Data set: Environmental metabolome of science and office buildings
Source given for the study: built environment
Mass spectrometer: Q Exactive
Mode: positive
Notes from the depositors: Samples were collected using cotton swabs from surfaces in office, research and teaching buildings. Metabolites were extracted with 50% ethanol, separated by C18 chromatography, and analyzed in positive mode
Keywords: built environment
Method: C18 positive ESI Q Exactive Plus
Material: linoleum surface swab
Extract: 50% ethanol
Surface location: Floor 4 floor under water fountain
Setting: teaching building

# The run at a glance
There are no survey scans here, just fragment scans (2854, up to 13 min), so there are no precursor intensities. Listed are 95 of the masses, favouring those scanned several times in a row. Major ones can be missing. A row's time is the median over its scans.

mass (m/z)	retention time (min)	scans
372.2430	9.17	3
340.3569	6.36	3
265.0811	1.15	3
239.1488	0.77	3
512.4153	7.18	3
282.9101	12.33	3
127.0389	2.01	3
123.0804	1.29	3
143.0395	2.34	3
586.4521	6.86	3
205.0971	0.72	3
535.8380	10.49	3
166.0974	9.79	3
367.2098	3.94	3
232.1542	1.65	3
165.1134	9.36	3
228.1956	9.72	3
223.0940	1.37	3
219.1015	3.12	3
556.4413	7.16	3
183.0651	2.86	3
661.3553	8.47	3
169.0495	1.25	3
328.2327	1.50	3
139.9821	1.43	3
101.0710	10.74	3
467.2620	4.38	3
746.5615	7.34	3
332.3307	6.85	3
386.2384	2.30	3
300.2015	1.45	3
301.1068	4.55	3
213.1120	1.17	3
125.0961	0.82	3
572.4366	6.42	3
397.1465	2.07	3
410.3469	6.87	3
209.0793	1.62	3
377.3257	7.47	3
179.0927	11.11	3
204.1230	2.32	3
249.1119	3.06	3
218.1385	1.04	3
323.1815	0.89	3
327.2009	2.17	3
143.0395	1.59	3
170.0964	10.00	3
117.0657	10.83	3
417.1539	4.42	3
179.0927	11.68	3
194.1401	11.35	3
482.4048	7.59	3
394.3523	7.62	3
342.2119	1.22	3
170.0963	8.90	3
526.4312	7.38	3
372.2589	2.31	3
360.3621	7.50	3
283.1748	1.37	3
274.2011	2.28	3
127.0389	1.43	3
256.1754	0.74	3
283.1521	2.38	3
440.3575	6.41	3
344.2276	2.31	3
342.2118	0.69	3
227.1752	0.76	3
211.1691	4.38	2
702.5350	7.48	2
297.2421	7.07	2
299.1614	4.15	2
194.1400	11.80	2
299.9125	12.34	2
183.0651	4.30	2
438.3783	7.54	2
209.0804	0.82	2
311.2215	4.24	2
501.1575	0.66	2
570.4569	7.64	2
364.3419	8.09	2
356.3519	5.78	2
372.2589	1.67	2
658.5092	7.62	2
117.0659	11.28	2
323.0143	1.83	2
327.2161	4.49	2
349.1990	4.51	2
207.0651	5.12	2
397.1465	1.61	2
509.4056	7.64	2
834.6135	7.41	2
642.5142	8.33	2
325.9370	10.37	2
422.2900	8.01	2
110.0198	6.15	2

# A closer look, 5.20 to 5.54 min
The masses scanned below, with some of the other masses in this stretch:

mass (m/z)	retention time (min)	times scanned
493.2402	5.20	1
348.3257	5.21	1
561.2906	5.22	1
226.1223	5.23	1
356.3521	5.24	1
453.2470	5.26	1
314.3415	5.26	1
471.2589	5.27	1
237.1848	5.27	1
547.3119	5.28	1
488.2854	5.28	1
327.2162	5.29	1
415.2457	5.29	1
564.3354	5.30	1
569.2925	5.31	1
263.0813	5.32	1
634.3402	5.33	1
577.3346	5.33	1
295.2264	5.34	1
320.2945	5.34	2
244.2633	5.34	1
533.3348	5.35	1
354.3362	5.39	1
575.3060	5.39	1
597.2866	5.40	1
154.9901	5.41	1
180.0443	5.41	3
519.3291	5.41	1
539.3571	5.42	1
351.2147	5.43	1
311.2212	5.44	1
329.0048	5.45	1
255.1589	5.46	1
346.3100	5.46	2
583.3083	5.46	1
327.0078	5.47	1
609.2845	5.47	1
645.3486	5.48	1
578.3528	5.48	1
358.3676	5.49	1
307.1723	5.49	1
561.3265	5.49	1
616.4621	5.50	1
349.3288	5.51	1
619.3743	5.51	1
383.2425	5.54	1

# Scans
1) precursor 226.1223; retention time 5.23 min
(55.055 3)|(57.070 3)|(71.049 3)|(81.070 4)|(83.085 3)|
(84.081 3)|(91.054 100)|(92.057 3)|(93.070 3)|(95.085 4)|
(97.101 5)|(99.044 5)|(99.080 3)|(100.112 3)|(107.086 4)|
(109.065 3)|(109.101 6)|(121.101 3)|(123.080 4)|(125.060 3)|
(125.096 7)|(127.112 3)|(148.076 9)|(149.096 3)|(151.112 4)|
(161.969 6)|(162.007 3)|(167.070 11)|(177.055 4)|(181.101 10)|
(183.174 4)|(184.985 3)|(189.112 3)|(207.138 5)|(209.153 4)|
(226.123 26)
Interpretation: The ion is C15H16NO+.
Fragment ions:
91.054 = C7H7+
107.086 = C8H11+
123.080 = C8H11O+
148.076 = C9H10NO+ (C6H6 lost)
181.101 = C14H13+ (CH3NO lost)
226.123 = precursor

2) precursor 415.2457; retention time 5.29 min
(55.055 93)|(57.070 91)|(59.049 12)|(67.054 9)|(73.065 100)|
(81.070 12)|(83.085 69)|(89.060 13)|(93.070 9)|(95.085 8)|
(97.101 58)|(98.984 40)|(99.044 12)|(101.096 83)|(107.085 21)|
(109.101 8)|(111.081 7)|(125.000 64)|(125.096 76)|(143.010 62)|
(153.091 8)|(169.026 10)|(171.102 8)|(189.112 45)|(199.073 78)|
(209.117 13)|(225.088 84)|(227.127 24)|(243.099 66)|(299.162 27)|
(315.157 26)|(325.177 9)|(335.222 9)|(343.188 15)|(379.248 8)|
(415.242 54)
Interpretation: C18H39O8P, [M+H]+: CCCCOCCOP(=O)(OCCOCCCC)OCCOCCC(C)O or an isomer (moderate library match).
Fragment ions:
55.055 = C4H7+
57.070 = C4H9+
59.049 = C3H7O+
73.065 = C4H9O+
81.070 = C6H9+
83.085 = C6H11+
89.060 = C4H9O2+
98.984 = H4O4P+
101.096 = C6H13O+
125.000 = C2H6O4P+
143.010 = C2H8O5P+
169.026 = C4H10O5P+
199.073 = C6H16O5P+
225.088 = C8H18O5P+
243.099 = C8H20O6P+
299.162 = C12H28O6P+
315.157 = C12H28O7P+
343.188 = C14H32O7P+ (C4H8O lost)
415.242 = precursor

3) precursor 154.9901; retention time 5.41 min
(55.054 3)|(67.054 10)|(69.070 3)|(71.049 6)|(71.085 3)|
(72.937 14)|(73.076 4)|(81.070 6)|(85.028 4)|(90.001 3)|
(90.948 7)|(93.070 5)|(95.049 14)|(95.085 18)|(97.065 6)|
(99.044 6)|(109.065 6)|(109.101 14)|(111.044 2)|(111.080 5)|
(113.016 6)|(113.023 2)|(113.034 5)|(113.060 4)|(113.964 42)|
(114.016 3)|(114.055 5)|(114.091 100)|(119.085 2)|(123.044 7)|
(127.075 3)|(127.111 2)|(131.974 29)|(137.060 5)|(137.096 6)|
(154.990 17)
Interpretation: Probably not a sample metabolite as such: iron adduct ion, FeC4H7N2O+. A better scan would help confirm this.

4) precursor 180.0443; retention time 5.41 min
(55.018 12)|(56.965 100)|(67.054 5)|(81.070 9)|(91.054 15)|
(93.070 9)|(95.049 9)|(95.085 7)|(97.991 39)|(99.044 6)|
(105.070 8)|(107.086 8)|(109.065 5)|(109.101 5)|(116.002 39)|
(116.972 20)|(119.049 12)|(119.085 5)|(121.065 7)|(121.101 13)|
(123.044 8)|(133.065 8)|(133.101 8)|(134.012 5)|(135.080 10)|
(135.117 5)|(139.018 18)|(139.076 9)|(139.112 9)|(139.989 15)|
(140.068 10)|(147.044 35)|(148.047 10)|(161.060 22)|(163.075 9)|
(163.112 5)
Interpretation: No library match. Formula: undetermined. Low-mass fragments fit 105.070 C8H9+, 55.018 C3H3O+.

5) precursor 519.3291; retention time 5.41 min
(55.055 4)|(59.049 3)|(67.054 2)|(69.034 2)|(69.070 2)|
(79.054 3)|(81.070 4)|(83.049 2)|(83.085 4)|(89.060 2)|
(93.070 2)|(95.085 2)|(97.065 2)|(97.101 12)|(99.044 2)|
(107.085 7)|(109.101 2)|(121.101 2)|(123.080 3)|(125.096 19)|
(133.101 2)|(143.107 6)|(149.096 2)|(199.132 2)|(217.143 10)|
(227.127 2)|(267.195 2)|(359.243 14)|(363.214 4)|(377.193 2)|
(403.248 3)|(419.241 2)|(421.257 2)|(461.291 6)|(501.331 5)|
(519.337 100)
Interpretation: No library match. Tentative formulas, best first: C28H48NaO7+ 0.23. Low-mass fragments fit 149.096 C10H13O+, 143.107 C8H15O2+, 133.101 C10H13+, 125.096 C8H13O+, 123.080 C8H11O+, 121.101 C9H13+, 109.101 C8H13+, 107.085 C8H11+, 99.044 C5H7O2+, 97.101 C7H13+, 97.065 C6H9O+, 95.085 C7H11+, 93.070 C7H9+, 89.060 C4H9O2+, 83.085 C6H11+, 83.049 C5H7O+, 81.070 C6H9+, 79.054 C6H7+, 69.070 C5H9+, 69.034 C4H5O+, 67.054 C5H7+, 59.049 C3H7O+, 55.055 C4H7+.

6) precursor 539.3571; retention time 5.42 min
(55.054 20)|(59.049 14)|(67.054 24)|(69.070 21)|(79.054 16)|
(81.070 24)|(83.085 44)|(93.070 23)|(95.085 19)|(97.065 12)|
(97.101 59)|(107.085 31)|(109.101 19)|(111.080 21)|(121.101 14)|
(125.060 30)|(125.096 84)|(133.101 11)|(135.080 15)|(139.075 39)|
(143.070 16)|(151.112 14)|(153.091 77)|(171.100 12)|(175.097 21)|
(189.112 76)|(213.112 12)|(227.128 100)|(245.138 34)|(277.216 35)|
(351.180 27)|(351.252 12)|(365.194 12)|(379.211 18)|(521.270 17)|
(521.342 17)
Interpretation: Tentative composition C30H51O8+. A better scan would help confirm this.
Fragment ions:
55.054 = C4H7+
59.049 = C3H7O+
67.054 = C5H7+
69.070 = C5H9+
79.054 = C6H7+
81.070 = C6H9+
83.085 = C6H11+
93.070 = C7H9+
95.085 = C7H11+
97.065 = C6H9O+
97.101 = C7H13+
107.085 = C8H11+
109.101 = C8H13+
111.080 = C7H11O+
121.101 = C9H13+
125.060 = C7H9O2+
125.096 = C8H13O+
133.101 = C10H13+
135.080 = C9H11O+
139.075 = C8H11O2+
143.070 = C7H11O3+
151.112 = C10H15O+
153.091 = C9H13O2+
171.100 = C9H15O3+
175.097 = C8H15O4+
189.112 = C9H17O4+
213.112 = C11H17O4+
227.128 = C12H19O4+
245.138 = C12H21O5+
277.216 = C18H29O2+
351.180 = C19H27O6+
351.252 = C21H35O4+
379.211 = C21H31O6+

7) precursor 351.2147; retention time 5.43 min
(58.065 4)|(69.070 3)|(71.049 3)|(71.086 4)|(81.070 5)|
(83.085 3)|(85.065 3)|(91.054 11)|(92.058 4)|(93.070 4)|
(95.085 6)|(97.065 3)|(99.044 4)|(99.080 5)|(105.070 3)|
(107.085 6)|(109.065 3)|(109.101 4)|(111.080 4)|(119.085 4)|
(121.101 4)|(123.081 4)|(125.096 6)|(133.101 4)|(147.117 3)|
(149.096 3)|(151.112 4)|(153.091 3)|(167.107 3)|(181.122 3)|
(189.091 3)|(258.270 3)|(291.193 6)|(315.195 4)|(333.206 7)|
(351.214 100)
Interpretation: C18H32NaO5+; most likely C18H32O5 as [M+Na]+. No structure assigned. This ion alone may not settle the call.
Fragment ions:
69.070 = C5H9+
71.049 = C4H7O+
71.086 = C5H11+
81.070 = C6H9+
83.085 = C6H11+
85.065 = C5H9O+
91.054 = C7H7+
93.070 = C7H9+
95.085 = C7H11+
97.065 = C6H9O+
99.044 = C5H7O2+
99.080 = C6H11O+
105.070 = C8H9+
107.085 = C8H11+
109.065 = C7H9O+
109.101 = C8H13+
111.080 = C7H11O+
119.085 = C9H11+
121.101 = C9H13+
123.081 = C8H11O+
125.096 = C8H13O+
133.101 = C10H13+
147.117 = C11H15+
149.096 = C10H13O+
151.112 = C10H15O+
153.091 = C9H13O2+
167.107 = C10H15O2+
181.122 = C11H17O2+
189.091 = C12H13O2+
291.193 = C16H28NaO3+ (C2H4O2 lost)
351.214 = precursor

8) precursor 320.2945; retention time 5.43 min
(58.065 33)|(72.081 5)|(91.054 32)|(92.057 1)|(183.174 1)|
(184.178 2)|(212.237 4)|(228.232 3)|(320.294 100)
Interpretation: C21H38NO+; most likely C21H38NO as [M]+. No structure assigned.
Fragment ions:
58.065 = C3H8N+
72.081 = C4H10N+
91.054 = C7H7+
212.237 = C14H30N+
228.232 = C14H30NO+ (C7H8 lost)
320.294 = precursor

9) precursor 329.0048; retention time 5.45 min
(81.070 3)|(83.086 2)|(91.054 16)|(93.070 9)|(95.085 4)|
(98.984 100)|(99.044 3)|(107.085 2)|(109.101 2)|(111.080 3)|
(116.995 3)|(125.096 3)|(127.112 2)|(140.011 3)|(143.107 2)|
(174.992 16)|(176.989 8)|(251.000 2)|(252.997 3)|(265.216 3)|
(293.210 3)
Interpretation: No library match. Formula: undetermined. Low-mass fragments fit 93.070 C7H9+, 91.054 C7H7+.

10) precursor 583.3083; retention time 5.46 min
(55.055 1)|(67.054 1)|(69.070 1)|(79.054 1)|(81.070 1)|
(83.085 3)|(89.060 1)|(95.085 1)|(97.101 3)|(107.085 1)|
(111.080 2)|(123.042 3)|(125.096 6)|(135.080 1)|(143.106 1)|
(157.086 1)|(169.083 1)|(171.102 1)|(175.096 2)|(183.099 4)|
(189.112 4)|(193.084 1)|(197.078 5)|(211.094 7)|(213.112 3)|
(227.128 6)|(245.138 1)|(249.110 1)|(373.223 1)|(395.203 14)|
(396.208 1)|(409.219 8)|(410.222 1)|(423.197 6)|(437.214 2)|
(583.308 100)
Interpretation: Tentative composition C28H48NaO11+.
Fragment ions:
55.055 = C4H7+
67.054 = C5H7+
69.070 = C5H9+
79.054 = C6H7+
81.070 = C6H9+
83.085 = C6H11+
89.060 = C4H9O2+
95.085 = C7H11+
97.101 = C7H13+
107.085 = C8H11+
111.080 = C7H11O+
123.042 = C5H8NaO2+
125.096 = C8H13O+
135.080 = C9H11O+
143.106 = C8H15O2+
157.086 = C8H13O3+
169.083 = C7H14NaO3+
171.102 = C9H15O3+
175.096 = C8H15O4+
183.099 = C8H16NaO3+
189.112 = C9H17O4+
193.084 = C9H14NaO3+
197.078 = C8H14NaO4+
211.094 = C9H16NaO4+
213.112 = C11H17O4+
227.128 = C12H19O4+
245.138 = C12H21O5+
249.110 = C12H18NaO4+
373.223 = C19H33O7+
395.203 = C19H32NaO7+
409.219 = C20H34NaO7+
437.214 = C21H34NaO8+
583.308 = precursor

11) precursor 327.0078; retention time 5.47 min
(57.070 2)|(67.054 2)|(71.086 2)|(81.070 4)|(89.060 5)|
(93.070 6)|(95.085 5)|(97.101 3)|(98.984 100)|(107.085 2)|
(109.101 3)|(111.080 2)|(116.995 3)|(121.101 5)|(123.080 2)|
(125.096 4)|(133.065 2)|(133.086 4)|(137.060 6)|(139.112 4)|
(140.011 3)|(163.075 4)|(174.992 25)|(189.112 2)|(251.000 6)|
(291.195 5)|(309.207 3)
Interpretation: The ion is C9H19Cl3O4P+. Likely class: Organic phosphoric acids and derivatives.
Fragment ions:
93.070 = C7H9+
95.085 = C7H11+
121.101 = C9H13+
125.096 = C8H13O+
139.112 = C9H15O+
Ranked candidates for C9H18Cl3O4P [M+H]+:
Tris(1-chloro-2-propyl)phosphate, CC(CCl)OP(=O)(OC(C)CCl)OC(C)CCl (0.28)
bis(1-chloropropan-2-yl) 2-chloropropyl phosphate, CC(Cl)COP(=O)(OC(C)CCl)OC(C)CCl (0.05)
Tris(2-chloropropyl) phosphate, CC(Cl)COP(=O)(OCC(C)Cl)OCC(C)Cl (0.04)
other (0.63)

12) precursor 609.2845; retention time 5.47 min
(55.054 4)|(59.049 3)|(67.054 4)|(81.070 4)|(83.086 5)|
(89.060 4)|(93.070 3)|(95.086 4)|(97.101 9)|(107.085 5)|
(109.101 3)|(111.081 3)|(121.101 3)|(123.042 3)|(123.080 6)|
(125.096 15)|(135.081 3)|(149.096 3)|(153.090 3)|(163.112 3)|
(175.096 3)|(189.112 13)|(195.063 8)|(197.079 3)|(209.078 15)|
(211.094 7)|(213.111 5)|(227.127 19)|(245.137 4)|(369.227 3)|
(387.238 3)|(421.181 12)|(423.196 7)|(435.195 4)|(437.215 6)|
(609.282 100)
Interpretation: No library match. Formula: undetermined. Low-mass fragments fit 163.112 C11H15O+, 149.096 C10H13O+, 135.081 C9H11O+, 125.096 C8H13O+, 123.080 C8H11O+, 121.101 C9H13+, 111.081 C7H11O+, 109.101 C8H13+, 107.085 C8H11+, 97.101 C7H13+, 95.086 C7H11+, 93.070 C7H9+, 89.060 C4H9O2+, 83.086 C6H11+, 81.070 C6H9+, 67.054 C5H7+, 59.049 C3H7O+, 55.054 C4H7+.

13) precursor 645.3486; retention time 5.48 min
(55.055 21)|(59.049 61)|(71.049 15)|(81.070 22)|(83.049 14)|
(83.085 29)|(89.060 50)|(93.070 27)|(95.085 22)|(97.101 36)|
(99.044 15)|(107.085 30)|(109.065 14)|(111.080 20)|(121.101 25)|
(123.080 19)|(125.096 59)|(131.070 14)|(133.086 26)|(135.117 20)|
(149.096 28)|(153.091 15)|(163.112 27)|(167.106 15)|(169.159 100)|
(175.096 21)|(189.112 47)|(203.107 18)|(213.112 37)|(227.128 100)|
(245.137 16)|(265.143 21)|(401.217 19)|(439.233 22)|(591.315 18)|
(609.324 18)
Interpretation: Tentative composition C32H53O13+. This ion alone may not settle the call.
Fragment ions:
55.055 = C4H7+
59.049 = C3H7O+
71.049 = C4H7O+
81.070 = C6H9+
83.049 = C5H7O+
83.085 = C6H11+
89.060 = C4H9O2+
93.070 = C7H9+
95.085 = C7H11+
97.101 = C7H13+
99.044 = C5H7O2+
107.085 = C8H11+
109.065 = C7H9O+
111.080 = C7H11O+
121.101 = C9H13+
123.080 = C8H11O+
125.096 = C8H13O+
131.070 = C6H11O3+
133.086 = C6H13O3+
135.117 = C10H15+
149.096 = C10H13O+
153.091 = C9H13O2+
163.112 = C11H15O+
167.106 = C10H15O2+
169.159 = C11H21O+
175.096 = C8H15O4+
189.112 = C9H17O4+
203.107 = C13H15O2+
213.112 = C11H17O4+
227.128 = C12H19O4+
265.143 = C15H21O4+
401.217 = C20H33O8+
439.233 = C23H35O8+
591.315 = C32H47O10+ (3 H2O lost)

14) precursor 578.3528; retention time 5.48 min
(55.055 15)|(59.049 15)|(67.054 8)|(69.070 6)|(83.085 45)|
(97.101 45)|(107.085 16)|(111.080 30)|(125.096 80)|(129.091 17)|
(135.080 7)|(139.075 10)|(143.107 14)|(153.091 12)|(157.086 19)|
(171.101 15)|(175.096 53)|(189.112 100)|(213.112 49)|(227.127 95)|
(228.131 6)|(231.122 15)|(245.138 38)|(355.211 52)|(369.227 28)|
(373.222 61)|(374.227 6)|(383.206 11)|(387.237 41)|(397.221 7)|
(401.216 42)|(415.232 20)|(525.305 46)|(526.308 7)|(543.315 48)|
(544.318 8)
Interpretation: Tentative composition C28H52NO11+.
Fragment ions:
55.055 = C4H7+
59.049 = C3H7O+
67.054 = C5H7+
69.070 = C5H9+
83.085 = C6H11+
97.101 = C7H13+
107.085 = C8H11+
111.080 = C7H11O+
125.096 = C8H13O+
129.091 = C7H13O2+
135.080 = C9H11O+
139.075 = C8H11O2+
143.107 = C8H15O2+
153.091 = C9H13O2+
157.086 = C8H13O3+
171.101 = C9H15O3+
175.096 = C8H15O4+
189.112 = C9H17O4+
213.112 = C11H17O4+
227.127 = C12H19O4+
231.122 = C11H19O5+
245.138 = C12H21O5+
355.211 = C19H31O6+
369.227 = C20H33O6+
373.222 = C19H33O7+
387.237 = C20H35O7+
401.216 = C20H33O8+
415.232 = C21H35O8+
525.305 = C28H45O9+ (2 H2O + NH3 lost)
543.315 = C28H47O10+ (H2O + NH3 lost)

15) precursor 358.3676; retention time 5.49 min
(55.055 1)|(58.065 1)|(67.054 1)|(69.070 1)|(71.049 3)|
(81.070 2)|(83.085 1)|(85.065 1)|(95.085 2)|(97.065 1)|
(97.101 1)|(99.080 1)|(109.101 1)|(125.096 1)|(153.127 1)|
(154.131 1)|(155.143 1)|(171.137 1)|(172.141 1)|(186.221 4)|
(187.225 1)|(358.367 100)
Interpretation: Tentative composition C22H48NO2+.
Fragment ions:
55.055 = C4H7+
58.065 = C3H8N+
67.054 = C5H7+
69.070 = C5H9+
71.049 = C4H7O+
81.070 = C6H9+
83.085 = C6H11+
85.065 = C5H9O+
95.085 = C7H11+
97.065 = C6H9O+
97.101 = C7H13+
99.080 = C6H11O+
109.101 = C8H13+
125.096 = C8H13O+
153.127 = C10H17O+
155.143 = C10H19O+
171.137 = C10H19O2+
186.221 = C12H28N+
358.367 = precursor

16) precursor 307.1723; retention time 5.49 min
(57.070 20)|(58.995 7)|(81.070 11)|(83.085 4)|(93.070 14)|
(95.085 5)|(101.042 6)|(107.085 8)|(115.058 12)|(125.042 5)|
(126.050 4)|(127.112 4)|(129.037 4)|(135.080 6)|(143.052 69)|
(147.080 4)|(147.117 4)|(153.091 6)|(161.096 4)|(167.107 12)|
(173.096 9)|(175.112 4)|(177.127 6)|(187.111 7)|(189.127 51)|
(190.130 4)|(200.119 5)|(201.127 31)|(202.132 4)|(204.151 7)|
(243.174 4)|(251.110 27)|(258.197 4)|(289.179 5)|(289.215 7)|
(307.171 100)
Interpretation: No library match. Tentative formulas, best first: C18H27O2S+ 0.86. Assuming C18H27O2S+: fragment formulas: 251.110 C14H19O2S+, 243.174 C17H23O+, 201.127 C14H17O+, 189.127 C13H17O+, 187.111 C13H15O+, 177.127 C12H17O+, 175.112 C12H15O+, 173.096 C12H13O+, 167.107 C10H15O2+, 161.096 C11H13O+, 153.091 C9H13O2+, 147.117 C11H15+, 147.080 C10H11O+, 143.052 C7H11OS+, 135.080 C9H11O+, 129.037 C6H9OS+, 127.112 C8H15O+, 125.042 C7H9S+, 115.058 C6H11S+, 107.085 C8H11+, 101.042 C5H9S+, 95.085 C7H11+, 93.070 C7H9+, 83.085 C6H11+, 81.070 C6H9+, 58.995 C2H3S+, 57.070 C4H9+. Mass differences fit C4H8 to 251.110.

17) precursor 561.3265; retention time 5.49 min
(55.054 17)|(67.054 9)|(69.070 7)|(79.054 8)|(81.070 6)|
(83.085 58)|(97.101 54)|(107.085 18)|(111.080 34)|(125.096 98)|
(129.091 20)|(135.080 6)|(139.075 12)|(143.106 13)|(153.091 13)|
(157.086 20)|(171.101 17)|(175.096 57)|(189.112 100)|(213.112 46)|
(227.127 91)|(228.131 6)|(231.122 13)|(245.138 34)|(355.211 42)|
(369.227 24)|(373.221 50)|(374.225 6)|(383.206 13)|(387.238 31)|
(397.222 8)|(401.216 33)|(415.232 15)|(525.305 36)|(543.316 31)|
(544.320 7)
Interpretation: Tentative composition C28H49O11+.
Fragment ions:
55.054 = C4H7+
67.054 = C5H7+
69.070 = C5H9+
79.054 = C6H7+
81.070 = C6H9+
83.085 = C6H11+
97.101 = C7H13+
107.085 = C8H11+
111.080 = C7H11O+
125.096 = C8H13O+
129.091 = C7H13O2+
135.080 = C9H11O+
139.075 = C8H11O2+
143.106 = C8H15O2+
153.091 = C9H13O2+
157.086 = C8H13O3+
171.101 = C9H15O3+
175.096 = C8H15O4+
189.112 = C9H17O4+
213.112 = C11H17O4+
227.127 = C12H19O4+
231.122 = C11H19O5+
245.138 = C12H21O5+
355.211 = C19H31O6+
369.227 = C20H33O6+
373.221 = C19H33O7+
383.206 = C20H31O7+
387.238 = C20H35O7+
397.222 = C21H33O7+
401.216 = C20H33O8+
415.232 = C21H35O8+
525.305 = C28H45O9+ (2 H2O lost)
543.316 = C28H47O10+ (H2O lost)

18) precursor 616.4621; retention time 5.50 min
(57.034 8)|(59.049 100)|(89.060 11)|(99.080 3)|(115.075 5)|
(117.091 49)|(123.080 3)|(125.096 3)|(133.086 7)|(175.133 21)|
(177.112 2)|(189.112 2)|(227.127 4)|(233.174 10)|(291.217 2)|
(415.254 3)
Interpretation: [M+NH4]+ of C30H62O11, probably PPG (10), CC(O)COC(C)COC(C)COC(C)COC(C)COC(C)COC(C)COC(C)COC(C)COC(C)CO.
Fragment ions:
57.034 = C3H5O+
59.049 = C3H7O+
89.060 = C4H9O2+ from *COC(C)CO
115.075 = C6H11O2+
117.091 = C6H13O2+
133.086 = C6H13O3+
175.133 = C9H19O3+
233.174 = C12H25O4+
Ranked candidates for C30H62O11 [M+NH4]+:
PPG (10), CC(O)COC(C)COC(C)COC(C)COC(C)COC(C)COC(C)COC(C)COC(C)COC(C)CO (0.79)
CC(O)COC(C)COC(C)COC(C)COC(C)COCC(C)OCC(C)OCC(C)OCC(C)OCC(C)O (0.06)
other (0.15)

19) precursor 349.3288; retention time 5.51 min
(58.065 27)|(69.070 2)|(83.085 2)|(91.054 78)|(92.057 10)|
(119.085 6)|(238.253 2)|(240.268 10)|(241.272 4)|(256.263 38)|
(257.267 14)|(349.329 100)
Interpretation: C23H42NO+; most likely C23H42NO as [M]+. No structure assigned. Likely class: Benzene and substituted derivatives. What was isolated is the M+1 isotope of that ion.

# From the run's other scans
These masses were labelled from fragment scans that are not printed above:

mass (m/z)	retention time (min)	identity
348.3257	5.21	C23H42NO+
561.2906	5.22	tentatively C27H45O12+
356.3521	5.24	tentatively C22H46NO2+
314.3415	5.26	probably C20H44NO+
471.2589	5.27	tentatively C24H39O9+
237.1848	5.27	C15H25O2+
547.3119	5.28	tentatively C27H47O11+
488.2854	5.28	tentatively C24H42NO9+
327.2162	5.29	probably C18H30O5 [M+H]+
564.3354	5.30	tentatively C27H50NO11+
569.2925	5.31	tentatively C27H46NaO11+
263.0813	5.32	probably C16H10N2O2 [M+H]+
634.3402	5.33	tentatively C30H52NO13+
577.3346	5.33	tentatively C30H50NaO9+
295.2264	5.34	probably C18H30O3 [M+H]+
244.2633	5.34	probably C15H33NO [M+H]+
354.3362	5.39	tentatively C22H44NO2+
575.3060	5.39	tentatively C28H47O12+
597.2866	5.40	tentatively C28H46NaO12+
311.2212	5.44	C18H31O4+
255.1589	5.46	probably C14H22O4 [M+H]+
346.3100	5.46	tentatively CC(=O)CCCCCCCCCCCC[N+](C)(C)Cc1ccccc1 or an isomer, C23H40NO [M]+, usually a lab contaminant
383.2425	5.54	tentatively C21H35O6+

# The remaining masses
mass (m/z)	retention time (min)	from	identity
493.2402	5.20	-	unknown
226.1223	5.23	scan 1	C15H16NO+
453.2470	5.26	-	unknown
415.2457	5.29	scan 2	tentatively CCCCOCCOP(=O)(OCCOCCCC)OCCOCCC(C)O or an isomer, C18H39O8P [M+H]+, usually a lab contaminant
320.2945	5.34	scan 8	probably C21H38NO [M]+
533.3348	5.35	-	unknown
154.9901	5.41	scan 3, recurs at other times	probably an iron adduct ion (perhaps background, or a peak's tail)
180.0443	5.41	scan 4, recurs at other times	unknown (perhaps background, or a peak's tail)
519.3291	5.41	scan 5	unknown
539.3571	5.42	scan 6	tentatively C30H51O8+
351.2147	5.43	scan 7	probably C18H32O5 [M+Na]+
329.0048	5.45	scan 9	unknown
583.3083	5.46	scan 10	tentatively C28H48NaO11+
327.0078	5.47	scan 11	C9H19Cl3O4P+
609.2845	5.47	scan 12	unknown
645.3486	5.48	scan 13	tentatively C32H53O13+
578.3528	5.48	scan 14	tentatively C28H52NO11+
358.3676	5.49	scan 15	tentatively C22H48NO2+
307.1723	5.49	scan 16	unknown
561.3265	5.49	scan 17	tentatively C28H49O11+
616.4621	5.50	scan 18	likely PPG (10), C30H62O11 [M+NH4]+, usually a lab contaminant
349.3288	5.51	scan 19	perhaps an isotope peak of C23H42NO+
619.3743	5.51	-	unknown